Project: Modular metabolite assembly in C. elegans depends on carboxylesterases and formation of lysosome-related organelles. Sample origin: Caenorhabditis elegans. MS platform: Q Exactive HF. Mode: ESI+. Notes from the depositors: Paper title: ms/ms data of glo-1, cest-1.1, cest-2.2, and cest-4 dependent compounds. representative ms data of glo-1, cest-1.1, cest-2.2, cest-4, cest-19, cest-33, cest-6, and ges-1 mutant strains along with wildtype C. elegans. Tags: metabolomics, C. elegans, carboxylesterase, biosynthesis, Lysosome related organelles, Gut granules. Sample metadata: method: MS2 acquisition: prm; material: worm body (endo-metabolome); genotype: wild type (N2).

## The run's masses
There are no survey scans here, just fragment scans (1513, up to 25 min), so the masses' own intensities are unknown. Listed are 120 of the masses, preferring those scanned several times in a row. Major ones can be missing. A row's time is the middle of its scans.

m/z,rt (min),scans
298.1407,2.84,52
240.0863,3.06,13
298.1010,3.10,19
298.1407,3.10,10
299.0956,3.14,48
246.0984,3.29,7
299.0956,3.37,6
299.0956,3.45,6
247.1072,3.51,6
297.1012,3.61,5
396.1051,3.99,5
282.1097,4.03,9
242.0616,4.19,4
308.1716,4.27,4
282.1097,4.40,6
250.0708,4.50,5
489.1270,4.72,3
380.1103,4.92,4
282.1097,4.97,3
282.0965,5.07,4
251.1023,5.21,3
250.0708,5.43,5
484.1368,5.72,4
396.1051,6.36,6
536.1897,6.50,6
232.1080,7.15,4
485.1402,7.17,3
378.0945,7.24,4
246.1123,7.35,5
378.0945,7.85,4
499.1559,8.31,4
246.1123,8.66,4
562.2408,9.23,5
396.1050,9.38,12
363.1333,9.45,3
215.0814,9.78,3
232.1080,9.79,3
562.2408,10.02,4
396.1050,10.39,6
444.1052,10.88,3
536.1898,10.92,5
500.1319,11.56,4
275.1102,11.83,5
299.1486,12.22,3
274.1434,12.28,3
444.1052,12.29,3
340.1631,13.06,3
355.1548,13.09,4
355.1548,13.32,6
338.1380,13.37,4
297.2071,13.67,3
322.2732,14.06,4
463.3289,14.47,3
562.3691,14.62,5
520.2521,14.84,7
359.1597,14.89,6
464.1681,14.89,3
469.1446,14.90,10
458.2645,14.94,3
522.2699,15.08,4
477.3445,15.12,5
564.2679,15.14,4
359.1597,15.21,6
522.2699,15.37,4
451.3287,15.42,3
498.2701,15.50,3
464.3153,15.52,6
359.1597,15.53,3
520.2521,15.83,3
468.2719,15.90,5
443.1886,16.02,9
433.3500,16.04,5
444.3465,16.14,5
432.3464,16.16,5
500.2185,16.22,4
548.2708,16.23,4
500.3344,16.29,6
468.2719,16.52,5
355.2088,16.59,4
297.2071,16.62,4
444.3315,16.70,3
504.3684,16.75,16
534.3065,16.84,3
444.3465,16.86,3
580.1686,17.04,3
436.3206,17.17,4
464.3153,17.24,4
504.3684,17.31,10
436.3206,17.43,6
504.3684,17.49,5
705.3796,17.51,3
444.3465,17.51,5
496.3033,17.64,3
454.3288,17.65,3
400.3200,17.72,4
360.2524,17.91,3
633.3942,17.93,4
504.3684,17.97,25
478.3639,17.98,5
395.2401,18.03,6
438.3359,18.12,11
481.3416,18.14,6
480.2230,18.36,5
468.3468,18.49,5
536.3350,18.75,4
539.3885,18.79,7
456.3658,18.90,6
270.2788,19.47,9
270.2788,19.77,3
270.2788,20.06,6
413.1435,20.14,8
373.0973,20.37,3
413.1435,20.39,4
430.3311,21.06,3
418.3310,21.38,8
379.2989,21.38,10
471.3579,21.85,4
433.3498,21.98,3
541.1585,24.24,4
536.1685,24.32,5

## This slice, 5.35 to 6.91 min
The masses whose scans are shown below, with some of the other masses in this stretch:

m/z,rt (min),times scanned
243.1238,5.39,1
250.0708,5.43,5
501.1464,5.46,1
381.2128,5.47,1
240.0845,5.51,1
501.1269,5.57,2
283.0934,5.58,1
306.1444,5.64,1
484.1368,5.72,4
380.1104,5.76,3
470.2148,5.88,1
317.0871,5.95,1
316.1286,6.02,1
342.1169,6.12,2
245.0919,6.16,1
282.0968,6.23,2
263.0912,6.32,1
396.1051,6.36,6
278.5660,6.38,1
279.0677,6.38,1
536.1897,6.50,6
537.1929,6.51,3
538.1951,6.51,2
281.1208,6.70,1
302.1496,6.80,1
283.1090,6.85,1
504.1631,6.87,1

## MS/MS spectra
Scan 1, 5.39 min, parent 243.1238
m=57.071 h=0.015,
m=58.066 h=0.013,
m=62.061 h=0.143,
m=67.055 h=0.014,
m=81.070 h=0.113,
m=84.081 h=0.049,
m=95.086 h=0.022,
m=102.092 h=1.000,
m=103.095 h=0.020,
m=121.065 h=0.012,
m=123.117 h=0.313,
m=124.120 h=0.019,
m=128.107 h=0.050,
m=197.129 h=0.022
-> Formula C13H14N4O ([M+H]+), rings plus double bonds: 9. No structure assigned.
Peaks:
84.081 C5H10N+ (C8H5N3O lost)
81.070 C6H9+ (C7H6N4O lost)
62.061 C2H8NO+ (C11H7N3 lost)

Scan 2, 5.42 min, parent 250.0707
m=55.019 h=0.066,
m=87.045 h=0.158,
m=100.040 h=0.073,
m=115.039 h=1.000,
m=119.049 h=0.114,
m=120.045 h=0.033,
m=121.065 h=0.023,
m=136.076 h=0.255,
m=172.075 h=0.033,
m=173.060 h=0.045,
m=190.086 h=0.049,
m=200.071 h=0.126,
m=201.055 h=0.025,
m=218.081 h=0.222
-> Formula C12H11NO5 ([M+H]+), rings plus double bonds: 8. No structure assigned.
Peaks:
173.060 C11H9O2+ (CH3NO3 lost)
136.076 C8H10NO+ (C4H2O4 lost)
119.049 C8H7O+ (C4H5NO4 lost)
115.039 C5H7O3+ (C7H5NO2 lost)
100.040 C4H6NO2+ (C8H6O3 lost)
87.045 C4H7O2+ (C8H5NO3 lost)
55.019 C3H3O+ (C9H9NO4 lost)

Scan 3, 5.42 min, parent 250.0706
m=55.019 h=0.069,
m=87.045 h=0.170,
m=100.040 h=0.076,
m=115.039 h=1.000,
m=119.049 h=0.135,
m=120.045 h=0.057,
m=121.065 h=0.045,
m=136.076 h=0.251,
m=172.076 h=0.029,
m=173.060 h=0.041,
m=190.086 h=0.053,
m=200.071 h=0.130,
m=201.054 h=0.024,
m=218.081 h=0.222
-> C12H12NO5+ fits the precursor's mass; [M+H]+ of C12H11NO5. Structure not assigned.
Peaks:
173.060 C11H9O2+ (CH3NO3 lost)
136.076 C8H10NO+ (C4H2O4 lost)
121.065 C8H9O+ (C4H3NO4 lost)
120.045 C7H6NO+ (C5H6O4 lost)
119.049 C8H7O+ (C4H5NO4 lost)
115.039 C5H7O3+ (C7H5NO2 lost)
100.040 C4H6NO2+ (C8H6O3 lost)
87.045 C4H7O2+ (C8H5NO3 lost)
55.019 C3H3O+ (C9H9NO4 lost)

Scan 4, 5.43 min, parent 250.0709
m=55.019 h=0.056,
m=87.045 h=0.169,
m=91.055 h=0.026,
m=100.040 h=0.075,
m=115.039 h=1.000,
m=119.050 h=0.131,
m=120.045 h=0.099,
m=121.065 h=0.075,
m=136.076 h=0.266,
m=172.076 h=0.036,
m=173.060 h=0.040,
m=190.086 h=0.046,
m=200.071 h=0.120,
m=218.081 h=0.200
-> Formula only (level 4): C12H11NO5, [M+H]+.
Peaks:
136.076 C8H10NO+ (C4H2O4 lost)
121.065 C8H9O+ (C4H3NO4 lost)
120.045 C7H6NO+ (C5H6O4 lost)
119.050 C8H7O+ (C4H5NO4 lost)
115.039 C5H7O3+ (C7H5NO2 lost)
100.040 C4H6NO2+ (C8H6O3 lost)
87.045 C4H7O2+ (C8H5NO3 lost)
55.019 C3H3O+ (C9H9NO4 lost)

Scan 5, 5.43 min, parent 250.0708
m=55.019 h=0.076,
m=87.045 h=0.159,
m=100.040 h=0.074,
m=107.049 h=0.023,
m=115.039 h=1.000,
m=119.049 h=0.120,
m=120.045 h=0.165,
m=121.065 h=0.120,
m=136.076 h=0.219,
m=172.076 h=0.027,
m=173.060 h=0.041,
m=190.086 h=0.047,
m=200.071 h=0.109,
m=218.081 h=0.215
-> Formula C12H11NO5 ([M+H]+), rings plus double bonds: 8. No structure assigned.
Peaks:
173.060 C11H9O2+ (CH3NO3 lost)
136.076 C8H10NO+ (C4H2O4 lost)
121.065 C8H9O+ (C4H3NO4 lost)
120.045 C7H6NO+ (C5H6O4 lost)
119.049 C8H7O+ (C4H5NO4 lost)
115.039 C5H7O3+ (C7H5NO2 lost)
100.040 C4H6NO2+ (C8H6O3 lost)
87.045 C4H7O2+ (C8H5NO3 lost)
55.019 C3H3O+ (C9H9NO4 lost)

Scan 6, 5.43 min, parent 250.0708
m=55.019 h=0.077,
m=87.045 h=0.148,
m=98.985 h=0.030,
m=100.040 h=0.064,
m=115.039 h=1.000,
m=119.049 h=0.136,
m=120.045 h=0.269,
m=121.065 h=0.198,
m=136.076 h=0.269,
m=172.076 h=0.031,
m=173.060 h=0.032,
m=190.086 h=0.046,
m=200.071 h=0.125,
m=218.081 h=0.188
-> Formula C12H11NO5 ([M+H]+), rings plus double bonds: 8. No structure assigned.
Peaks:
136.076 C8H10NO+ (C4H2O4 lost)
121.065 C8H9O+ (C4H3NO4 lost)
120.045 C7H6NO+ (C5H6O4 lost)
119.049 C8H7O+ (C4H5NO4 lost)
115.039 C5H7O3+ (C7H5NO2 lost)
100.040 C4H6NO2+ (C8H6O3 lost)
87.045 C4H7O2+ (C8H5NO3 lost)
55.019 C3H3O+ (C9H9NO4 lost)

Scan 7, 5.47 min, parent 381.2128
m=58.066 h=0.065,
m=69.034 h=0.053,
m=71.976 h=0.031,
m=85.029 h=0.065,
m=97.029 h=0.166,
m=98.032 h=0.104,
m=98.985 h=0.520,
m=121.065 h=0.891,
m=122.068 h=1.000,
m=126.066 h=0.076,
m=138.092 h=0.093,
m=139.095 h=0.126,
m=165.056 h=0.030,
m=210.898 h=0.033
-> Fragments with one fitting formula: 138.092 C8H12NO+, 126.066 C5H8N3O+, 121.065 C8H9O+, 97.029 C5H5O2+, 85.029 C4H5O2+, 69.034 C4H5O+.

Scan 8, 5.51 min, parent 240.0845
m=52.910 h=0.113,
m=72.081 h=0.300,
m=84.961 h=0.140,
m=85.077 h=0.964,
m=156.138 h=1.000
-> Ion formula C9H15NNaO5+; adduct and structure open. Another ion of the same compound would help confirm this.

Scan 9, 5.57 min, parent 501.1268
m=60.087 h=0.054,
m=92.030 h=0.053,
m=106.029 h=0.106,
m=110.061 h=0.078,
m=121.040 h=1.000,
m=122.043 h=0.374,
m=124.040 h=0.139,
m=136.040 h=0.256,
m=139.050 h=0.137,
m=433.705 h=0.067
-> Fragments with one fitting formula: 139.050 C6H7N2O2+, 124.040 C6H6NO2+, 110.061 C6H8NO+.

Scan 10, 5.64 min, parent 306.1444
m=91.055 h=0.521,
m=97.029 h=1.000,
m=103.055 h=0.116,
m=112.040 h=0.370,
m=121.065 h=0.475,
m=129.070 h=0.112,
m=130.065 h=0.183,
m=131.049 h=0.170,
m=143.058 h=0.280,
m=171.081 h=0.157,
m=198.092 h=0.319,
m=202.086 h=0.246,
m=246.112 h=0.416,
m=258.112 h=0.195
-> Tentative composition C15H20N3O4+. A better scan would help confirm this. (p = 0.69).
Chance of each structure for C15H19N3O4 [M+H]+:
O=C(NNC(=O)C1CCCCC1C(=O)O)Nc1ccccc1 0.11
other 0.89
Peaks:
246.112 C14H16NO3+ (CH4N2O lost)
202.086 C12H12NO2+ (C3H8N2O2 lost)
198.092 C13H12NO+ (C2H8N2O3 lost)
171.081 C12H11O+ (C3H9N3O3 lost)
131.049 C9H7O+ (C6H13N3O3 lost)
130.065 C9H8N+ (C6H12N2O4 lost)
129.070 C10H9+ (C5H11N3O4 lost)
121.065 C8H9O+ (C7H11N3O3 lost)
112.040 C5H6NO2+ (C10H14N2O2 lost)
103.055 C8H7+
97.029 C5H5O2+
91.055 C7H7+

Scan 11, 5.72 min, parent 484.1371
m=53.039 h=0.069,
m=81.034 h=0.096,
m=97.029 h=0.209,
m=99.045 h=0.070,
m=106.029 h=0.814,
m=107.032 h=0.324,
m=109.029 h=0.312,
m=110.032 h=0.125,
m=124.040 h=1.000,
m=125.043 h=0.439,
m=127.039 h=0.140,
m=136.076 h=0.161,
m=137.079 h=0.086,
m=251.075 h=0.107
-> Fragments with one fitting formula: 136.076 C8H10NO+, 127.039 C6H7O3+, 124.040 C6H6NO2+, 109.029 C6H5O2+, 99.045 C5H7O2+, 97.029 C5H5O2+, 81.034 C5H5O+. Commonly read as 136.076 (tyrosine immonium), though other structures fit.

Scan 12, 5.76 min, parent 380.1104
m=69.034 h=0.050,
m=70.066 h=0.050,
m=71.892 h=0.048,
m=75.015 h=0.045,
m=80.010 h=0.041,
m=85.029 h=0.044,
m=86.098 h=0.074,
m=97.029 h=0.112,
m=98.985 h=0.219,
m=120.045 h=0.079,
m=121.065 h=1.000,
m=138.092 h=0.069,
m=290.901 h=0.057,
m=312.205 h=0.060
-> Tentative composition C14H23NO9P+. (p = 0.89).
Peaks:
138.092 C8H12NO+
121.065 C8H9O+
120.045 C7H6NO+
98.985 H4O4P+
97.029 C5H5O2+
86.098 C5H12N+
85.029 C4H5O2+
70.066 C4H8N+
69.034 C4H5O+

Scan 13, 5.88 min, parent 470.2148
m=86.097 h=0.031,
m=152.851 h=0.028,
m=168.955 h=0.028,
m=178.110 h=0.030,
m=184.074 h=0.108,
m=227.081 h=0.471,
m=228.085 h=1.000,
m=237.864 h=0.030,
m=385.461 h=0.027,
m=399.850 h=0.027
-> No confident match or formula.

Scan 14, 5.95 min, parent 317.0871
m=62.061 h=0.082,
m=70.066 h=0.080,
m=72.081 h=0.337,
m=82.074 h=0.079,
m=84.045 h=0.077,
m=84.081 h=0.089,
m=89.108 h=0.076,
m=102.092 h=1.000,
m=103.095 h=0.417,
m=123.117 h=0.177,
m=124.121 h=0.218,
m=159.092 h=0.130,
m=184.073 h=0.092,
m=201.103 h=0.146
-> Fragments with one fitting formula: 159.092 C10H11N2+, 102.092 C5H12NO+, 89.108 C4H13N2+, 84.081 C5H10N+, 72.081 C4H10N+, 70.066 C4H8N+.

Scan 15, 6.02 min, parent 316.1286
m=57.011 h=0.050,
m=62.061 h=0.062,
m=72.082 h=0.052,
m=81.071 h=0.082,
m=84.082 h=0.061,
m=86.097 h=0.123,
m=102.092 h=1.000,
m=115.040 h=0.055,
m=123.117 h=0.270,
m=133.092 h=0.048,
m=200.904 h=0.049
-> Tentative composition C16H18N3O4+. (p = 0.61).
Chance of each structure for C16H17N3O4 [M+H]+:
PyroGlu-Trp, O=C1CCC(C(=O)NC(Cc2c[nH]c3ccccc23)C(=O)O)N1 0.41
other 0.59
Peaks:
115.040 C5H7O3+
102.092 C5H12NO+
86.097 C5H12N+
84.082 C5H10N+
81.071 C6H9+
72.082 C4H10N+
62.061 C2H8NO+

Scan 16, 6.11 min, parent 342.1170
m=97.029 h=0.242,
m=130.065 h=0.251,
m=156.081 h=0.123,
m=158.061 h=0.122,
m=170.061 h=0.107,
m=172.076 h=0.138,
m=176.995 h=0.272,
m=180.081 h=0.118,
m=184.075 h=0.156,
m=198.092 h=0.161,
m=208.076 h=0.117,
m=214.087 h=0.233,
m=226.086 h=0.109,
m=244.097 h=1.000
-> Reads as calcium adduct ion (CaC13H24N3O3S+). (p = 0.54)

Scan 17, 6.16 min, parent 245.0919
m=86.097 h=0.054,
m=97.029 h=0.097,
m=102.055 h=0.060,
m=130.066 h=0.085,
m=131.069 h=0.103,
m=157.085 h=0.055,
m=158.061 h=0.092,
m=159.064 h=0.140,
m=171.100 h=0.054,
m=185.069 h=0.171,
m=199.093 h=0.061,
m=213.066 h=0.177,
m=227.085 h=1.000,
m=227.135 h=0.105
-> Tentative composition C13H13N2O3+.

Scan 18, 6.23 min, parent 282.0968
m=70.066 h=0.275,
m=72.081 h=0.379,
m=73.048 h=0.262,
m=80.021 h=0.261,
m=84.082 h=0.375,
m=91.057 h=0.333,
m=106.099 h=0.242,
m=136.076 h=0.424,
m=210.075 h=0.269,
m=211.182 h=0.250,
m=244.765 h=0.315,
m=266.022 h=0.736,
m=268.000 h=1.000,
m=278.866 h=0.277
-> Fragments with one fitting formula: 136.076 C8H10NO+, 84.082 C5H10N+, 72.081 C4H10N+, 70.066 C4H8N+. Commonly read as 136.076 (tyrosine immonium), 84.082 (lysine or pipecolate immonium), 70.066 (proline immonium), though other structures fit.

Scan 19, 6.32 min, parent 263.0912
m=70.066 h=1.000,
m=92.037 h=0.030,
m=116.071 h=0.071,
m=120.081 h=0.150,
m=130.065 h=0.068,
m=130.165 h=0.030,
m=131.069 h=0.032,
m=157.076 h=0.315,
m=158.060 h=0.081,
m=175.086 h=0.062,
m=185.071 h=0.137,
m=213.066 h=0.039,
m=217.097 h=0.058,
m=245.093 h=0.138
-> Fragments with one fitting formula: 157.076 C10H9N2+, 130.065 C9H8N+, 120.081 C8H10N+, 116.071 C5H10NO2+, 70.066 C4H8N+. Commonly read as 70.066 (proline immonium), though other structures fit.

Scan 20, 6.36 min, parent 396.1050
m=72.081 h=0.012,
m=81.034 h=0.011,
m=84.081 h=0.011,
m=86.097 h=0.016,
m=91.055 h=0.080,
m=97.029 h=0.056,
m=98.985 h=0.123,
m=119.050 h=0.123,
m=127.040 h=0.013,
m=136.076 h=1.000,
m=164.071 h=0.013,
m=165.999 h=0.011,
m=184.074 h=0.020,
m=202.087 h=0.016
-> Ion C14H23NO10P+, likely [M+H]+ of C14H22NO10P; structure open. (p = 0.81).
Chance of each structure for C14H22NO10P [M+H]+:
NCC(O)c1ccc(OC2OC(COP(=O)(O)O)C(O)C(O)C2O)cc1 (in silico) 0.14
other 0.86
Peaks:
136.076 C8H10NO+
119.050 C8H7O+
98.985 H4O4P+
97.029 C5H5O2+
91.055 C7H7+

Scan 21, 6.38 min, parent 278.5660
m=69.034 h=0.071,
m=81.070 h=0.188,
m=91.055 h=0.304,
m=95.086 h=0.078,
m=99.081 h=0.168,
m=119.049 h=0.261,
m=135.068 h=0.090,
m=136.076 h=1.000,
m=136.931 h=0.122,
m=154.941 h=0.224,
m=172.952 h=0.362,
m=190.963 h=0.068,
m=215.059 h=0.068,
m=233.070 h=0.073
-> Fragments with one fitting formula: 69.034 C4H5O+.

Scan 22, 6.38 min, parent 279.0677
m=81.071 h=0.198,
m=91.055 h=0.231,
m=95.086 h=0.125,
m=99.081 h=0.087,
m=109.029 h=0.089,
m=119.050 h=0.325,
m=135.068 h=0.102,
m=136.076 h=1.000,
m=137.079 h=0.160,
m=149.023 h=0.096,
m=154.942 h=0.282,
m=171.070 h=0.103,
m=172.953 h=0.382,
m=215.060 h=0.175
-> Fragments with one fitting formula: 109.029 C6H5O2+, 99.081 C6H11O+, 95.086 C7H11+, 91.055 C7H7+, 81.071 C6H9+. Commonly read as 91.055 (benzyl or tropylium), though other structures fit.

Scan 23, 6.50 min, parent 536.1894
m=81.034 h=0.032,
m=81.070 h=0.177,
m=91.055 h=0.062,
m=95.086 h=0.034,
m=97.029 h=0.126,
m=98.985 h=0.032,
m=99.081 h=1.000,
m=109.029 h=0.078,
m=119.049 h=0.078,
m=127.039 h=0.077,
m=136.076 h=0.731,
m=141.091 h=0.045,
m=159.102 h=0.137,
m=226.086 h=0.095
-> Fragments with one fitting formula: 136.076 C8H10NO+, 127.039 C6H7O3+, 109.029 C6H5O2+, 99.081 C6H11O+, 97.029 C5H5O2+, 91.055 C7H7+, 81.070 C6H9+. Commonly read as 136.076 (tyrosine immonium), though other structures fit. Ranked ion formulas (unconfirmed): C22H35NO12P+ 0.43; C27H31NNaO9+ 0.13.

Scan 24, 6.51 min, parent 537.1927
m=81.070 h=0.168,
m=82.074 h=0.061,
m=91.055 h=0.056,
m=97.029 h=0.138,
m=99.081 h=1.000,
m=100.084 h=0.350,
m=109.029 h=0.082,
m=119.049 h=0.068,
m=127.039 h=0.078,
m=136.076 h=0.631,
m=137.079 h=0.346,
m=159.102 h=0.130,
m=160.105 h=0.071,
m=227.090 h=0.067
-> Fragments with one fitting formula: 159.102 C8H15O3+, 136.076 C8H10NO+, 127.039 C6H7O3+, 109.029 C6H5O2+, 99.081 C6H11O+, 97.029 C5H5O2+, 91.055 C7H7+, 81.070 C6H9+. Commonly read as 136.076 (tyrosine immonium), though other structures fit.

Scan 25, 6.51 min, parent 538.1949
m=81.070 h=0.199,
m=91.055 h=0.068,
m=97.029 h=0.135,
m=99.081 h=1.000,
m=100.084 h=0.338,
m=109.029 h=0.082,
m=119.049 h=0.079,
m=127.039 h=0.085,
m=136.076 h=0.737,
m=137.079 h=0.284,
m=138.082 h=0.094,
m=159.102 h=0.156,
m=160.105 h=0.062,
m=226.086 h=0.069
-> Fragments with one fitting formula: 159.102 C8H15O3+, 136.076 C8H10NO+, 127.039 C6H7O3+, 109.029 C6H5O2+, 99.081 C6H11O+, 97.029 C5H5O2+, 91.055 C7H7+, 81.070 C6H9+. Commonly read as 136.076 (tyrosine immonium), though other structures fit.

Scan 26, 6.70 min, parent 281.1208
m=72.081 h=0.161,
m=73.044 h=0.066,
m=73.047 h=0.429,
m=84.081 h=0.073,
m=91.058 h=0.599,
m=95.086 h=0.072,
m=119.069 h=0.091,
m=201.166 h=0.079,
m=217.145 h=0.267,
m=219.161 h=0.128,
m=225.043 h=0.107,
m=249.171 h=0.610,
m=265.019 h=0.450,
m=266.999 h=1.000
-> Fragments with one fitting formula: 95.086 C7H11+, 84.081 C5H10N+, 72.081 C4H10N+.

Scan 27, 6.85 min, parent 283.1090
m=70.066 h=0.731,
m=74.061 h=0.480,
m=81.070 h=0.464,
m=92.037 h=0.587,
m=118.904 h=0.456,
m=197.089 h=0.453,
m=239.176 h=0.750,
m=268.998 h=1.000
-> Tentative composition C16H15N2O3+. A better scan would help confirm this.

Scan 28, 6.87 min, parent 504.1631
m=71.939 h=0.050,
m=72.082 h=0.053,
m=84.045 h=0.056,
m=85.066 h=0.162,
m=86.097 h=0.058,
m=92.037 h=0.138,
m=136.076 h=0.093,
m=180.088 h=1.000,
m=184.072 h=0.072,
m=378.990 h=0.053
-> Fragments with one fitting formula: 136.076 C8H10NO+, 85.066 C5H9O+, 84.045 C4H6NO+.

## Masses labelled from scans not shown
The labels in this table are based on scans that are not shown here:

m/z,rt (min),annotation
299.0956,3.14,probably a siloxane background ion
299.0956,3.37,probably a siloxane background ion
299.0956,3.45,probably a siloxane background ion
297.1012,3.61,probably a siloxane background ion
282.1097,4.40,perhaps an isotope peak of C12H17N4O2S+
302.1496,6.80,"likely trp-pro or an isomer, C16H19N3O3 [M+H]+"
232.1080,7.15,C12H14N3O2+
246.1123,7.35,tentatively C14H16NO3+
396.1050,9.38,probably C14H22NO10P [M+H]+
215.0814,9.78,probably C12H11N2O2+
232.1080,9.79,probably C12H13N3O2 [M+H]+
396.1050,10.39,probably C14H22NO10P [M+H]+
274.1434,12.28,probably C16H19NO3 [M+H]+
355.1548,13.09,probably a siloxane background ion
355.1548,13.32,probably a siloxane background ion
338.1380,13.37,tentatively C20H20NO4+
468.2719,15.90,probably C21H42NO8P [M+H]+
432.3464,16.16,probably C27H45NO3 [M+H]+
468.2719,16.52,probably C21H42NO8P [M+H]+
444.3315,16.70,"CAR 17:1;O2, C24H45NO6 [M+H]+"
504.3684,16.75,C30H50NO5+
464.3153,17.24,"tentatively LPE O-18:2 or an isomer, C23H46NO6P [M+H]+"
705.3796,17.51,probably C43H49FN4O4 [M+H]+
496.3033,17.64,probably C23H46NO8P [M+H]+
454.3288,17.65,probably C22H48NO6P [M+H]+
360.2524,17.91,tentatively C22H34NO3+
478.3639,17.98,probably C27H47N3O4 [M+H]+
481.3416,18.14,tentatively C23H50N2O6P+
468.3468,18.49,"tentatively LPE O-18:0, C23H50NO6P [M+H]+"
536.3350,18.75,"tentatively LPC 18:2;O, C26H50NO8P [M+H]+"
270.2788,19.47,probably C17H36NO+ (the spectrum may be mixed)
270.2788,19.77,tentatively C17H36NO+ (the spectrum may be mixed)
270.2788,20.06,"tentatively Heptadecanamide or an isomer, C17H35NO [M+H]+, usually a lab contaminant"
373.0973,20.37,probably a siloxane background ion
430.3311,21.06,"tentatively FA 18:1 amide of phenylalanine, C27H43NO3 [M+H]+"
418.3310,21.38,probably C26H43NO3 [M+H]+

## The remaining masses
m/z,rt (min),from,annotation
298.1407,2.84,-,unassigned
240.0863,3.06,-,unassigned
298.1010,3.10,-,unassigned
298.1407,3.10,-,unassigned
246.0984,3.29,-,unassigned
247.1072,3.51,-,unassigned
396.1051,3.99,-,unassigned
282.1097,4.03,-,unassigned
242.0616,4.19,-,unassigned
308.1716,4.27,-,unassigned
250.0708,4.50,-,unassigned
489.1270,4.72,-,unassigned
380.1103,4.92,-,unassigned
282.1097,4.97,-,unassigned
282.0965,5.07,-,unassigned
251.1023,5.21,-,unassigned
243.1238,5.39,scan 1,probably C13H14N4O [M+H]+
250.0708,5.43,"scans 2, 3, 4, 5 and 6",probably C12H11NO5 [M+H]+
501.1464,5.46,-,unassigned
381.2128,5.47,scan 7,unassigned
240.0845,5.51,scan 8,probably C9H15NNaO5+
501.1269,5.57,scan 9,unassigned
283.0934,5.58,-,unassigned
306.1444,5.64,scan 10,tentatively C15H20N3O4+
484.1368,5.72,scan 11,unassigned
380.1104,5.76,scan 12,tentatively C14H23NO9P+
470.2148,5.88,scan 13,unassigned
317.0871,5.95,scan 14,unassigned
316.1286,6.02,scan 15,tentatively C16H18N3O4+
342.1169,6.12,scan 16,probably a calcium adduct ion
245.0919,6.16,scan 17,tentatively C13H13N2O3+
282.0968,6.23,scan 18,unassigned
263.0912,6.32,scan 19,unassigned
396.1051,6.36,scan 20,probably C14H22NO10P [M+H]+
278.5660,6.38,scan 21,unassigned
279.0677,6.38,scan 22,unassigned
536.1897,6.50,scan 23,unassigned
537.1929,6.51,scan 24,unassigned
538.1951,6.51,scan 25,unassigned
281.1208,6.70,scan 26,unassigned
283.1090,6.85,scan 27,tentatively C16H15N2O3+
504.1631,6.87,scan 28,unassigned
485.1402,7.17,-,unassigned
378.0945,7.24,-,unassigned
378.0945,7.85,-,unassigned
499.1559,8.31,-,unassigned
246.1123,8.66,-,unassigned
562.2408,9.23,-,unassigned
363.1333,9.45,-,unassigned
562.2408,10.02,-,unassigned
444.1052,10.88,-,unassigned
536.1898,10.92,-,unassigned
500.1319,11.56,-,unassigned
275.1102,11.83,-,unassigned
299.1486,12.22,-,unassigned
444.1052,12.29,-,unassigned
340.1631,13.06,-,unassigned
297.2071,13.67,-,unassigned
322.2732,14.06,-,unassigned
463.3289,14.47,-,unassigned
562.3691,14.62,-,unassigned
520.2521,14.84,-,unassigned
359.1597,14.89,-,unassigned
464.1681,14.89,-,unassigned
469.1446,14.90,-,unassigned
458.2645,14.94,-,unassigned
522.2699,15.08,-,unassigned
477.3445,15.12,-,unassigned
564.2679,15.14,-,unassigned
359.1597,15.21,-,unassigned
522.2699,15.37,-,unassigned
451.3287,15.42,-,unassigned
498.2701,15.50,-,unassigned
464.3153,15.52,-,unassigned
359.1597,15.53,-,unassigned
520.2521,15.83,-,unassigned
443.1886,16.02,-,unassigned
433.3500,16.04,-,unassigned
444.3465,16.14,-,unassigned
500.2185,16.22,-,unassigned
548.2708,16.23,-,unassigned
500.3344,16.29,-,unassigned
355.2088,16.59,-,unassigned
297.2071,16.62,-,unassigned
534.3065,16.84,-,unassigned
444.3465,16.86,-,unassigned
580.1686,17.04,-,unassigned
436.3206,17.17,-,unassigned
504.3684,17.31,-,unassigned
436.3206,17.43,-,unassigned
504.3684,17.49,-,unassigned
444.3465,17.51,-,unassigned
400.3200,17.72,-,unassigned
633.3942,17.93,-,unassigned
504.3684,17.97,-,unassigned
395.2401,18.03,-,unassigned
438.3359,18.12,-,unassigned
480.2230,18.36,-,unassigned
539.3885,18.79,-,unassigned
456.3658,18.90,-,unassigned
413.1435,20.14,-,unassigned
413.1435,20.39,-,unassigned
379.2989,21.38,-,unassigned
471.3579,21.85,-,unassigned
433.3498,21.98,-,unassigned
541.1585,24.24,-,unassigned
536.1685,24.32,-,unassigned